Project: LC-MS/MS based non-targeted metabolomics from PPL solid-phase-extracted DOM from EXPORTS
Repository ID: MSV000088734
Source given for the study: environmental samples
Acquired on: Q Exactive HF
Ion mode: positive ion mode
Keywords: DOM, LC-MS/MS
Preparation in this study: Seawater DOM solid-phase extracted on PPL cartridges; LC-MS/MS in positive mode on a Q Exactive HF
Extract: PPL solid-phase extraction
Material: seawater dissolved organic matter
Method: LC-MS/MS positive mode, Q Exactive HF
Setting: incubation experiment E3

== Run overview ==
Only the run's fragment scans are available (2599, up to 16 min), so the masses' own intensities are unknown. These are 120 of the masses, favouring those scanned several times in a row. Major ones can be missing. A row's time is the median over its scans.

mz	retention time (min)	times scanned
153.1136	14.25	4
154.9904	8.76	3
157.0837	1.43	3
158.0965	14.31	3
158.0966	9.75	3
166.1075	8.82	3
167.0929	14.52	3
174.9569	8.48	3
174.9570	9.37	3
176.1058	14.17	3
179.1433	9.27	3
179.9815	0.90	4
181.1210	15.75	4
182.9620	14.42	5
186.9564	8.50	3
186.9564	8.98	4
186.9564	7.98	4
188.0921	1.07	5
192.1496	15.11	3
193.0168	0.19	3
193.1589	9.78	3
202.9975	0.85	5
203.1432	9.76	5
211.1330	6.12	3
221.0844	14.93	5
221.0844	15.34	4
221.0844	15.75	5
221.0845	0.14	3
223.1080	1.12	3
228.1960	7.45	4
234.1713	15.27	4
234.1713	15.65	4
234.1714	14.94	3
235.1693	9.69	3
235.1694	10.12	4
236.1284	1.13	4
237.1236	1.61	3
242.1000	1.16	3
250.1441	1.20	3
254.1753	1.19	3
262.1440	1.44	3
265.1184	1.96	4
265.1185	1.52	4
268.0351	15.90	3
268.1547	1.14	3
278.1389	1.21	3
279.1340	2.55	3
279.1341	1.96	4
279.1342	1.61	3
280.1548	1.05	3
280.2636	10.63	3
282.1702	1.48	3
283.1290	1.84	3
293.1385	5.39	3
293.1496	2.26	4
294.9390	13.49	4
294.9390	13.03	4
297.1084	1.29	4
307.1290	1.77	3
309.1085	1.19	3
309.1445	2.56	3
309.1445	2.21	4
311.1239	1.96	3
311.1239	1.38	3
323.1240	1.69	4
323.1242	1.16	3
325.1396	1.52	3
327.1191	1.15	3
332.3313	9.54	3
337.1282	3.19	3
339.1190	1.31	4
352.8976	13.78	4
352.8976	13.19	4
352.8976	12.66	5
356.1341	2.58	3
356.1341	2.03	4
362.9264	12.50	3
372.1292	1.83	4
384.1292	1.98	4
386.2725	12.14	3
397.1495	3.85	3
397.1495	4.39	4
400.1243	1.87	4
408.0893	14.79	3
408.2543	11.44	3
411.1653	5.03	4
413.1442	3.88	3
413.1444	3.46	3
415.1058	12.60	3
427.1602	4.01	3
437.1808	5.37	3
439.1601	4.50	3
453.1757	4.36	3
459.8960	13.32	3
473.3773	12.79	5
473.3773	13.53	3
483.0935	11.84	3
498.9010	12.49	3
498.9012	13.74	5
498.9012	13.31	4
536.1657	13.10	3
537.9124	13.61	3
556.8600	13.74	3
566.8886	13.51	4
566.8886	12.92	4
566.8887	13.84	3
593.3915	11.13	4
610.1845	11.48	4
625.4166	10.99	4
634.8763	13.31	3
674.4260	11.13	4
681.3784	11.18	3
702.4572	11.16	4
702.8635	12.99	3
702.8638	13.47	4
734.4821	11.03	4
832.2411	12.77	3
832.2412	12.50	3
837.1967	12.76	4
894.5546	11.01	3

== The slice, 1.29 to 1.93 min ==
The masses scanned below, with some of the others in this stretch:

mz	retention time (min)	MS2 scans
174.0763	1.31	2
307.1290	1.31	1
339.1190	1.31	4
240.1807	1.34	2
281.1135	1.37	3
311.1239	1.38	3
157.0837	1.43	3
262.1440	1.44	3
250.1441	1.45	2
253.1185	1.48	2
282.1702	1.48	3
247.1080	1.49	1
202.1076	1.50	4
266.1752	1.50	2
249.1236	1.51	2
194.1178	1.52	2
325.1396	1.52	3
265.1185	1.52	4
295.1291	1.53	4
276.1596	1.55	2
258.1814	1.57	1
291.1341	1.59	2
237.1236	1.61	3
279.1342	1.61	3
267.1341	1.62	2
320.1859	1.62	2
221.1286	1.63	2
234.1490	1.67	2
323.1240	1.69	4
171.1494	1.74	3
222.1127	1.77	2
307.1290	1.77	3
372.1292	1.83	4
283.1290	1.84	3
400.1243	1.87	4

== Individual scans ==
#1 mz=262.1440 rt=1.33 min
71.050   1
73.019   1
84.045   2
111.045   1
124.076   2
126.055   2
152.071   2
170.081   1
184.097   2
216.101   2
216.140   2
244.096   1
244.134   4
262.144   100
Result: Ion formula C15H20NO3+; adduct and structure open. (p = 0.99).
Assigned peaks: 71.050 C4H7O+; 84.045 C4H6NO+; 111.045 C6H7O2+; 124.076 C7H10NO+; 126.055 C6H8NO2+; 152.071 C8H10NO2+; 170.081 C8H12NO3+; 184.097 C9H14NO3+; 244.134 C15H18NO2+; 262.144 C15H20NO3+ (precursor)

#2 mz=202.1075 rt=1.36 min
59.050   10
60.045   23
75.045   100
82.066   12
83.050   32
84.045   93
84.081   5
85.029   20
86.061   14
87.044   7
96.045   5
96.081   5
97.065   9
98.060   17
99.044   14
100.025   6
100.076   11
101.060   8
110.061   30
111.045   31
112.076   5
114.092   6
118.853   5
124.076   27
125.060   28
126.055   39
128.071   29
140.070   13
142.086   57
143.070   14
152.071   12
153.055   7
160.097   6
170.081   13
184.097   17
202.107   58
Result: Ion formula C9H16NO4+; adduct and structure open. (p = 1.00).
Assigned peaks: 59.050 C3H7O+; 60.045 C2H6NO+; 75.045 C3H7O2+; 82.066 C5H8N+; 83.050 C5H7O+; 84.045 C4H6NO+; 84.081 C5H10N+; 85.029 C4H5O2+; 86.061 C4H8NO+; 87.044 C4H7O2+; 96.045 C5H6NO+; 96.081 C6H10N+; 97.065 C6H9O+; 98.060 C5H8NO+; 99.044 C5H7O2+; 100.076 C5H10NO+; 101.060 C5H9O2+; 110.061 C6H8NO+; 111.045 C6H7O2+; 112.076 C6H10NO+; 114.092 C6H12NO+; 124.076 C7H10NO+; 125.060 C7H9O2+; 126.055 C6H8NO2+; 128.071 C6H10NO2+; 140.070 C7H10NO2+; 142.086 C7H12NO2+; 143.070 C7H11O3+; 152.071 C8H10NO2+; 153.055 C8H9O3+; 160.097 C7H14NO3+; 170.081 C8H12NO3+; 184.097 C9H14NO3+; 202.107 C9H16NO4+ (precursor)

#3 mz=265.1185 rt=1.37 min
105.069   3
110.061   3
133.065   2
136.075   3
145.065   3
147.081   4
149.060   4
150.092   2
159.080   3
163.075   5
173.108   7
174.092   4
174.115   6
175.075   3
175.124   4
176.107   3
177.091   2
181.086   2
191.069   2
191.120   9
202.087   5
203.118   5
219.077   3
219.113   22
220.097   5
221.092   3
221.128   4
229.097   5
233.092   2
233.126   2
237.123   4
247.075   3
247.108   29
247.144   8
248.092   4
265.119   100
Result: Ion formula C13H17N2O4+; adduct and structure open. Possibly formed in the source. (p = 1.00).
Assigned peaks: 105.069 C8H9+; 110.061 C6H8NO+; 133.065 C9H9O+; 136.075 C8H10NO+; 145.065 C10H9O+; 147.081 C10H11O+; 149.060 C9H9O2+; 150.092 C9H12NO+; 159.080 C11H11O+; 163.075 C10H11O2+; 173.108 C11H13N2+; 174.092 C11H12NO+; 174.115 C11H14N2+•; 175.075 C11H11O2+; 175.124 C11H15N2+; 176.107 C11H14NO+; 177.091 C11H13O2+; 202.087 C12H12NO2+; 203.118 C12H15N2O+; 219.077 C11H11N2O3+; 219.113 C12H15N2O2+; 220.097 C12H14NO3+; 221.092 C11H13N2O3+; 221.128 C12H17N2O2+; 229.097 C13H13N2O2+; 233.092 C12H13N2O3+; 247.108 C13H15N2O3+; 248.092 C13H14NO4+; 265.119 C13H17N2O4+ (precursor)

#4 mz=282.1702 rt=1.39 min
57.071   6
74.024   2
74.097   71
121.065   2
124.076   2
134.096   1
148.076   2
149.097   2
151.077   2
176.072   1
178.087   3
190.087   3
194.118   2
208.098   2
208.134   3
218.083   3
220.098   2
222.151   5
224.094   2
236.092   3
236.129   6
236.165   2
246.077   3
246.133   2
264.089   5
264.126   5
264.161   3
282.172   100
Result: Ion formula C15H24NO4+; adduct and structure open. (p = 0.99).
Assigned peaks: 57.071 C4H9+; 74.097 C4H12N+; 178.087 C10H12NO2+; 222.151 C13H20NO2+; 236.129 C13H18NO3+; 282.172 C15H24NO4+ (precursor)

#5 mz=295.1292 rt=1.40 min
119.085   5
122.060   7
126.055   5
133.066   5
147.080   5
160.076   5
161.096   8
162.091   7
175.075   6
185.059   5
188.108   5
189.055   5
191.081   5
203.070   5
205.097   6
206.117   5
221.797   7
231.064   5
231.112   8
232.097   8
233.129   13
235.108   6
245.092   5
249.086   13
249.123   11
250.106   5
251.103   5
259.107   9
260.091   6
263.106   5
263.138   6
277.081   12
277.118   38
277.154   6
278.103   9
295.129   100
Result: Ion formula C14H19N2O5+; adduct and structure open. (p = 1.00).
Assigned peaks: 119.085 C9H11+; 122.060 C7H8NO+; 126.055 C6H8NO2+; 133.066 C9H9O+; 147.080 C10H11O+; 160.076 C10H10NO+; 161.096 C11H13O+; 162.091 C10H12NO+; 175.075 C11H11O2+; 188.108 C12H14NO+; 189.055 C11H9O3+; 205.097 C11H13N2O2+; 232.097 C13H14NO3+; 233.129 C13H17N2O2+; 235.108 C12H15N2O3+; 245.092 C13H13N2O3+; 249.123 C13H17N2O3+; 251.103 C12H15N2O4+; 277.118 C14H17N2O4+; 278.103 C14H16NO5+; 295.129 C14H19N2O5+ (precursor)

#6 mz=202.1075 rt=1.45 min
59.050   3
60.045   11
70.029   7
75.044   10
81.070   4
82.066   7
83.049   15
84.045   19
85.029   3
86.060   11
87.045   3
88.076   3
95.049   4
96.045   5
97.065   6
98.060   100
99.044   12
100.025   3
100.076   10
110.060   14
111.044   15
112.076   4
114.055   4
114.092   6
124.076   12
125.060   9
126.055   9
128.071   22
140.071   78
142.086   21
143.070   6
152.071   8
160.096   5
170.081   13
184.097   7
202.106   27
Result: Ion formula C9H16NO4+; adduct and structure open. (p = 1.00).
Assigned peaks: 60.045 C2H6NO+; 70.029 C3H4NO+; 75.044 C3H7O2+; 82.066 C5H8N+; 83.049 C5H7O+; 84.045 C4H6NO+; 86.060 C4H8NO+; 96.045 C5H6NO+; 97.065 C6H9O+; 98.060 C5H8NO+; 99.044 C5H7O2+; 100.076 C5H10NO+; 110.060 C6H8NO+; 111.044 C6H7O2+; 112.076 C6H10NO+; 114.092 C6H12NO+; 124.076 C7H10NO+; 125.060 C7H9O2+; 126.055 C6H8NO2+; 128.071 C6H10NO2+; 140.071 C7H10NO2+; 142.086 C7H12NO2+; 143.070 C7H11O3+; 152.071 C8H10NO2+; 160.096 C7H14NO3+; 170.081 C8H12NO3+; 184.097 C9H14NO3+; 202.106 C9H16NO4+ (precursor)

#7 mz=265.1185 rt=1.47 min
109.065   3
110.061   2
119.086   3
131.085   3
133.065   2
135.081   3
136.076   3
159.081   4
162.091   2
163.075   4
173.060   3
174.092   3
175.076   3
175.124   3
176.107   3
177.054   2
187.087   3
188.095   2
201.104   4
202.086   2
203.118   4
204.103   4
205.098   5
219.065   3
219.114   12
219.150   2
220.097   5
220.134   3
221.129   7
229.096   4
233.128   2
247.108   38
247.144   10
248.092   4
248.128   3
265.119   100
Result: Ion formula C13H17N2O4+; adduct and structure open. (p = 0.99).
Assigned peaks: 109.065 C7H9O+; 110.061 C6H8NO+; 119.086 C9H11+; 133.065 C9H9O+; 135.081 C9H11O+; 136.076 C8H10NO+; 159.081 C11H11O+; 162.091 C10H12NO+; 163.075 C10H11O2+; 173.060 C11H9O2+; 174.092 C11H12NO+; 175.076 C11H11O2+; 175.124 C11H15N2+; 176.107 C11H14NO+; 187.087 C11H11N2O+; 201.104 C12H13N2O+; 203.118 C12H15N2O+; 204.103 C12H14NO2+; 205.098 C11H13N2O2+; 219.065 C12H11O4+; 219.114 C12H15N2O2+; 220.097 C12H14NO3+; 221.129 C12H17N2O2+; 247.108 C13H15N2O3+; 248.092 C13H14NO4+; 265.119 C13H17N2O4+ (precursor)

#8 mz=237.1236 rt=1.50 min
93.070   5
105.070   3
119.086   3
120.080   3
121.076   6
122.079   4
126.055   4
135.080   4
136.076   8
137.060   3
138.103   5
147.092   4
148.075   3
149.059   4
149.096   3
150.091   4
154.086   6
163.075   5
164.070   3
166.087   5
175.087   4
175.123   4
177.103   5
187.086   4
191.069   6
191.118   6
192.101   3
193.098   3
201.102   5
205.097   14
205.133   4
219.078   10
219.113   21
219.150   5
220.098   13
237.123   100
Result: Ion formula C12H17N2O3+; adduct and structure open. (p = 0.98).
Assigned peaks: 93.070 C7H9+; 105.070 C8H9+; 119.086 C9H11+; 120.080 C8H10N+; 121.076 C7H9N2+; 126.055 C6H8NO2+; 135.080 C9H11O+; 136.076 C8H10NO+; 137.060 C8H9O2+; 147.092 C9H11N2+; 148.075 C9H10NO+; 149.059 C9H9O2+; 149.096 C10H13O+; 150.091 C9H12NO+; 154.086 C8H12NO2+; 164.070 C9H10NO2+; 166.087 C9H12NO2+; 175.087 C10H11N2O+; 175.123 C11H15N2+; 177.103 C10H13N2O+; 187.086 C11H11N2O+; 191.118 C11H15N2O+; 193.098 C10H13N2O2+; 201.102 C12H13N2O+; 205.097 C11H13N2O2+; 219.113 C12H15N2O2+; 220.098 C12H14NO3+; 237.123 C12H17N2O3+ (precursor)

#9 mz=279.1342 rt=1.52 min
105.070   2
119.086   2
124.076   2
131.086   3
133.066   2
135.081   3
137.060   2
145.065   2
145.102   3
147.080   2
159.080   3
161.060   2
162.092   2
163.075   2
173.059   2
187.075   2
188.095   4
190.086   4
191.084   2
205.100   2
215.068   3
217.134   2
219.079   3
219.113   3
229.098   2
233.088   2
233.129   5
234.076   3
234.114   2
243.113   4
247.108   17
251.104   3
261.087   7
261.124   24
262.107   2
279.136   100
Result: Tentative composition C14H19N2O4+. (p = 0.76).
Assigned peaks: 105.070 C8H9+; 119.086 C9H11+; 124.076 C7H10NO+; 131.086 C10H11+; 133.066 C9H9O+; 135.081 C9H11O+; 137.060 C8H9O2+; 145.065 C10H9O+; 145.102 C11H13+; 147.080 C10H11O+; 159.080 C11H11O+; 161.060 C10H9O2+; 162.092 C10H12NO+; 173.059 C11H9O2+; 188.095 C11H12N2O+•; 190.086 C11H12NO2+; 217.134 C13H17N2O+; 219.113 C12H15N2O2+; 229.098 C13H13N2O2+; 233.129 C13H17N2O2+; 234.076 C12H12NO4+; 234.114 C13H16NO3+; 243.113 C14H15N2O2+; 247.108 C13H15N2O3+; 251.104 C12H15N2O4+; 261.124 C14H17N2O3+; 279.136 C14H19N2O4+ (precursor)

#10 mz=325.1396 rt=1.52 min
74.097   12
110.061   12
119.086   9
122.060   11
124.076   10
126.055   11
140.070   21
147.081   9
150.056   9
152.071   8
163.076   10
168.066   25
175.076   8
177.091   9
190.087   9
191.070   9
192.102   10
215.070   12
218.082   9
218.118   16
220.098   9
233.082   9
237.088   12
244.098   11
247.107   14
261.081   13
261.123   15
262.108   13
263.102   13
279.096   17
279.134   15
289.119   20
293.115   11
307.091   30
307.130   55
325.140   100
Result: Ion formula C15H21N2O6+; adduct and structure open. (p = 0.94).
Assigned peaks: 74.097 C4H12N+; 110.061 C6H8NO+; 119.086 C9H11+; 122.060 C7H8NO+; 124.076 C7H10NO+; 126.055 C6H8NO2+; 140.070 C7H10NO2+; 147.081 C10H11O+; 150.056 C8H8NO2+; 152.071 C8H10NO2+; 163.076 C10H11O2+; 168.066 C8H10NO3+; 175.076 C11H11O2+; 177.091 C11H13O2+; 190.087 C11H12NO2+; 191.070 C11H11O3+; 192.102 C11H14NO2+; 215.070 C13H11O3+; 218.082 C12H12NO3+; 218.118 C13H16NO2+; 220.098 C12H14NO3+; 233.082 C13H13O4+; 237.088 C11H13N2O4+; 244.098 C14H14NO3+; 262.108 C14H16NO4+; 279.134 C14H19N2O4+; 289.119 C15H17N2O4+; 293.115 C14H17N2O5+; 307.130 C15H19N2O5+; 325.140 C15H21N2O6+ (precursor)

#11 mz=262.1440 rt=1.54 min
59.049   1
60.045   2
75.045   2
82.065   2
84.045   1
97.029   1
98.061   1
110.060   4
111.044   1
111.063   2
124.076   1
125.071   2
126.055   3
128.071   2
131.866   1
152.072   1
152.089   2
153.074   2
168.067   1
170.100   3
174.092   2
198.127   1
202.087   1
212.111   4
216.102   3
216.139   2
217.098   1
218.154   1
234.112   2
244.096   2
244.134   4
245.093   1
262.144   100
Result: Ion formula C15H20NO3+; adduct and structure open. (p = 0.99).
Assigned peaks: 59.049 C3H7O+; 60.045 C2H6NO+; 75.045 C3H7O2+; 82.065 C5H8N+; 84.045 C4H6NO+; 97.029 C5H5O2+; 98.061 C5H8NO+; 110.060 C6H8NO+; 111.044 C6H7O2+; 124.076 C7H10NO+; 126.055 C6H8NO2+; 128.071 C6H10NO2+; 168.067 C8H10NO3+; 174.092 C11H12NO+; 202.087 C12H12NO2+; 216.102 C13H14NO2+; 216.139 C14H18NO+; 218.154 C14H20NO+; 234.112 C13H16NO3+; 244.134 C15H18NO2+; 262.144 C15H20NO3+ (precursor)

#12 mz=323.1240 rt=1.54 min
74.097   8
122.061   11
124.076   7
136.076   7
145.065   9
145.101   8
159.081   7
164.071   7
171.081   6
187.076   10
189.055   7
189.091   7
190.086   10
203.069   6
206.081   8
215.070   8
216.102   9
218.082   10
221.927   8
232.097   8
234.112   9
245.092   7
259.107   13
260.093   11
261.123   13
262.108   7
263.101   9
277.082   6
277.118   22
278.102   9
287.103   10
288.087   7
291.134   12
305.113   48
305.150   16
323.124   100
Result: Ion formula C15H19N2O6+; adduct and structure open. (p = 0.99).
Assigned peaks: 74.097 C4H12N+; 122.061 C7H8NO+; 124.076 C7H10NO+; 136.076 C8H10NO+; 145.065 C10H9O+; 145.101 C11H13+; 159.081 C11H11O+; 164.071 C9H10NO2+; 171.081 C12H11O+; 187.076 C12H11O2+; 189.055 C11H9O3+; 189.091 C12H13O2+; 190.086 C11H12NO2+; 206.081 C11H12NO3+; 216.102 C13H14NO2+; 218.082 C12H12NO3+; 232.097 C13H14NO3+; 245.092 C13H13N2O3+; 259.107 C11H17NO6+•; 260.093 C14H14NO4+; 262.108 C14H16NO4+; 277.082 C13H13N2O5+; 287.103 C15H15N2O4+; 288.087 C15H14NO5+; 305.113 C15H17N2O5+; 323.124 C15H19N2O6+ (precursor)

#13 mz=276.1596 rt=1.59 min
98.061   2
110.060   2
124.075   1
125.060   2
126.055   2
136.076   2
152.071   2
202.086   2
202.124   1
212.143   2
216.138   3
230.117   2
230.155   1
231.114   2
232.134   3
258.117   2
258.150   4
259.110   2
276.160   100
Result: Ion formula C16H22NO3+; adduct and structure open. (p = 0.99).
Assigned peaks: 98.061 C5H8NO+; 110.060 C6H8NO+; 124.075 C7H10NO+; 125.060 C7H9O2+; 126.055 C6H8NO2+; 136.076 C8H10NO+; 152.071 C8H10NO2+; 202.124 C13H16NO+; 216.138 C14H18NO+; 230.117 C14H16NO2+; 230.155 C15H20NO+; 232.134 C14H18NO2+; 258.150 C16H20NO2+; 276.160 C16H22NO3+ (precursor)
Structure candidates for C16H21NO3 [M+H]+, most likely first: Annotine, CC12CC34C5CCCN3CC=CC4(O)C1CC5OC2=O (0.28); Annotinine, CC1CC23C4CCCN2CC2OC2C13C1CC4OC1=O (0.09); CC1CC(=O)C23CCC(=O)N4CCCC42C(=O)CC3C1 (0.06); O=C1CC2=C(CCCN3CCC4=CCC(O)CC423)CO1 (0.06); CC1C=C2N3CCCC4C(=O)CC(C1=O)C24C(O)CC3 (in silico) (0.03); none of these (0.48)

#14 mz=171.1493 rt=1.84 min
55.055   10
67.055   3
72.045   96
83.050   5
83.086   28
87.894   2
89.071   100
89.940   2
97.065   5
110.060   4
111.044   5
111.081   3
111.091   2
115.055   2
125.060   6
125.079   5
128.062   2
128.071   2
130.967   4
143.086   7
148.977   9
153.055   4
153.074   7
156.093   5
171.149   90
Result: Ion C9H19N2O+, likely [M+H]+ of C9H18N2O; structure open. (p = 0.88).
Assigned peaks: 55.055 C4H7+; 72.045 C3H6NO+; 83.050 C5H7O+; 83.086 C6H11+; 89.071 C3H9N2O+; 97.065 C6H9O+; 171.149 C9H19N2O+ (precursor)
Structure candidates for C9H18N2O [M+H]+, most likely first: 3-Cyclohexyl-1,1-dimethylurea, CN(C)C(=O)NC1CCCCC1 (0.14); none of these (0.86)

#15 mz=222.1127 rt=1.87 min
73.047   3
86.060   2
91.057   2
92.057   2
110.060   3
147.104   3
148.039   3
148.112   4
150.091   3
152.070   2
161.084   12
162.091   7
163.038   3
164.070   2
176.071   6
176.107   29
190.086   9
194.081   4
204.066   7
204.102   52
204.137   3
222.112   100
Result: Ion C12H16NO3+, likely [M+H]+ of C12H15NO3; structure open. (p = 0.88).
Assigned peaks: 110.060 C6H8NO+; 148.039 C8H6NO2+; 150.091 C9H12NO+; 161.084 C10H11NO+•; 164.070 C9H10NO2+; 176.071 C10H10NO2+; 176.107 C11H14NO+; 190.086 C11H12NO2+; 194.081 C10H12NO3+; 204.102 C12H14NO2+; 222.112 C12H16NO3+ (precursor)

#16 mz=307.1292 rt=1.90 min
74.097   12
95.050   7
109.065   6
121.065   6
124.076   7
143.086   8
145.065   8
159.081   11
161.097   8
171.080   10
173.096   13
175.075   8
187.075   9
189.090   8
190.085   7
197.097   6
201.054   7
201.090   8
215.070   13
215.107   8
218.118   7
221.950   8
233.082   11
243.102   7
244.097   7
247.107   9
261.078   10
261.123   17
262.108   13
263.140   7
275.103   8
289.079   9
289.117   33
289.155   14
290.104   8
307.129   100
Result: Tentative composition C15H19N2O5+. This scan alone may not settle the call. (p = 0.86).
Assigned peaks: 74.097 C4H12N+; 95.050 C6H7O+; 109.065 C7H9O+; 121.065 C8H9O+; 124.076 C7H10NO+; 143.086 C11H11+; 145.065 C10H9O+; 159.081 C11H11O+; 161.097 C11H13O+; 171.080 C12H11O+; 173.096 C12H13O+; 187.075 C12H11O2+; 197.097 C14H13O+; 201.054 C12H9O3+; 215.070 C13H11O3+; 215.107 C14H15O2+; 218.118 C13H16NO2+; 233.082 C13H13O4+; 244.097 C14H14NO3+; 262.108 C14H16NO4+; 263.140 C14H19N2O3+; 275.103 C14H15N2O4+; 290.104 C15H16NO5+; 307.129 C15H19N2O5+ (precursor)

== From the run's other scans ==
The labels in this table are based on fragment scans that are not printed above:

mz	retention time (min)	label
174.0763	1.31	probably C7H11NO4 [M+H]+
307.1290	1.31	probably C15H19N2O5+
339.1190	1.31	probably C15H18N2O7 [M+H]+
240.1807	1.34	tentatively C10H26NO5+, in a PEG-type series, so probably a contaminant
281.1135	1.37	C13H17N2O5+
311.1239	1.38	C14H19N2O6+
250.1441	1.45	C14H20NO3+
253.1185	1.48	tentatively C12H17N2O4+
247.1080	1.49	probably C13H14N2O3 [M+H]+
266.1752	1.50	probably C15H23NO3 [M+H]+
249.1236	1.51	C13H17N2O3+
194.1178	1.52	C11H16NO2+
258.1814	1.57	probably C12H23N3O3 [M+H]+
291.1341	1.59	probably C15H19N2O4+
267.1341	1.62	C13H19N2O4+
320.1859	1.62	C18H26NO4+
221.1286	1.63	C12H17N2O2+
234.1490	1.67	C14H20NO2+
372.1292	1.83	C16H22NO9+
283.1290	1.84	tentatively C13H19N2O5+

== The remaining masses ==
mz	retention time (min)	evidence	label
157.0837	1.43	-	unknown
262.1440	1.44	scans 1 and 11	C15H20NO3+
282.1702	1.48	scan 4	C15H24NO4+
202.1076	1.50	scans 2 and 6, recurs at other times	C9H16NO4+ (perhaps background, or a peak's tail)
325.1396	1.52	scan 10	C15H21N2O6+
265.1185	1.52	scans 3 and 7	C13H17N2O4+
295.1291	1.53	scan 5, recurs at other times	C14H19N2O5+ (perhaps background, or a peak's tail)
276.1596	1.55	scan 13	C16H22NO3+
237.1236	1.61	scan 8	C12H17N2O3+
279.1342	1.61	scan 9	tentatively C14H19N2O4+
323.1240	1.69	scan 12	C15H19N2O6+
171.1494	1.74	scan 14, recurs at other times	probably C9H18N2O [M+H]+ (perhaps background, or a peak's tail)
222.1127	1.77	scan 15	probably C12H15NO3 [M+H]+
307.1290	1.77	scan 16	tentatively C15H19N2O5+
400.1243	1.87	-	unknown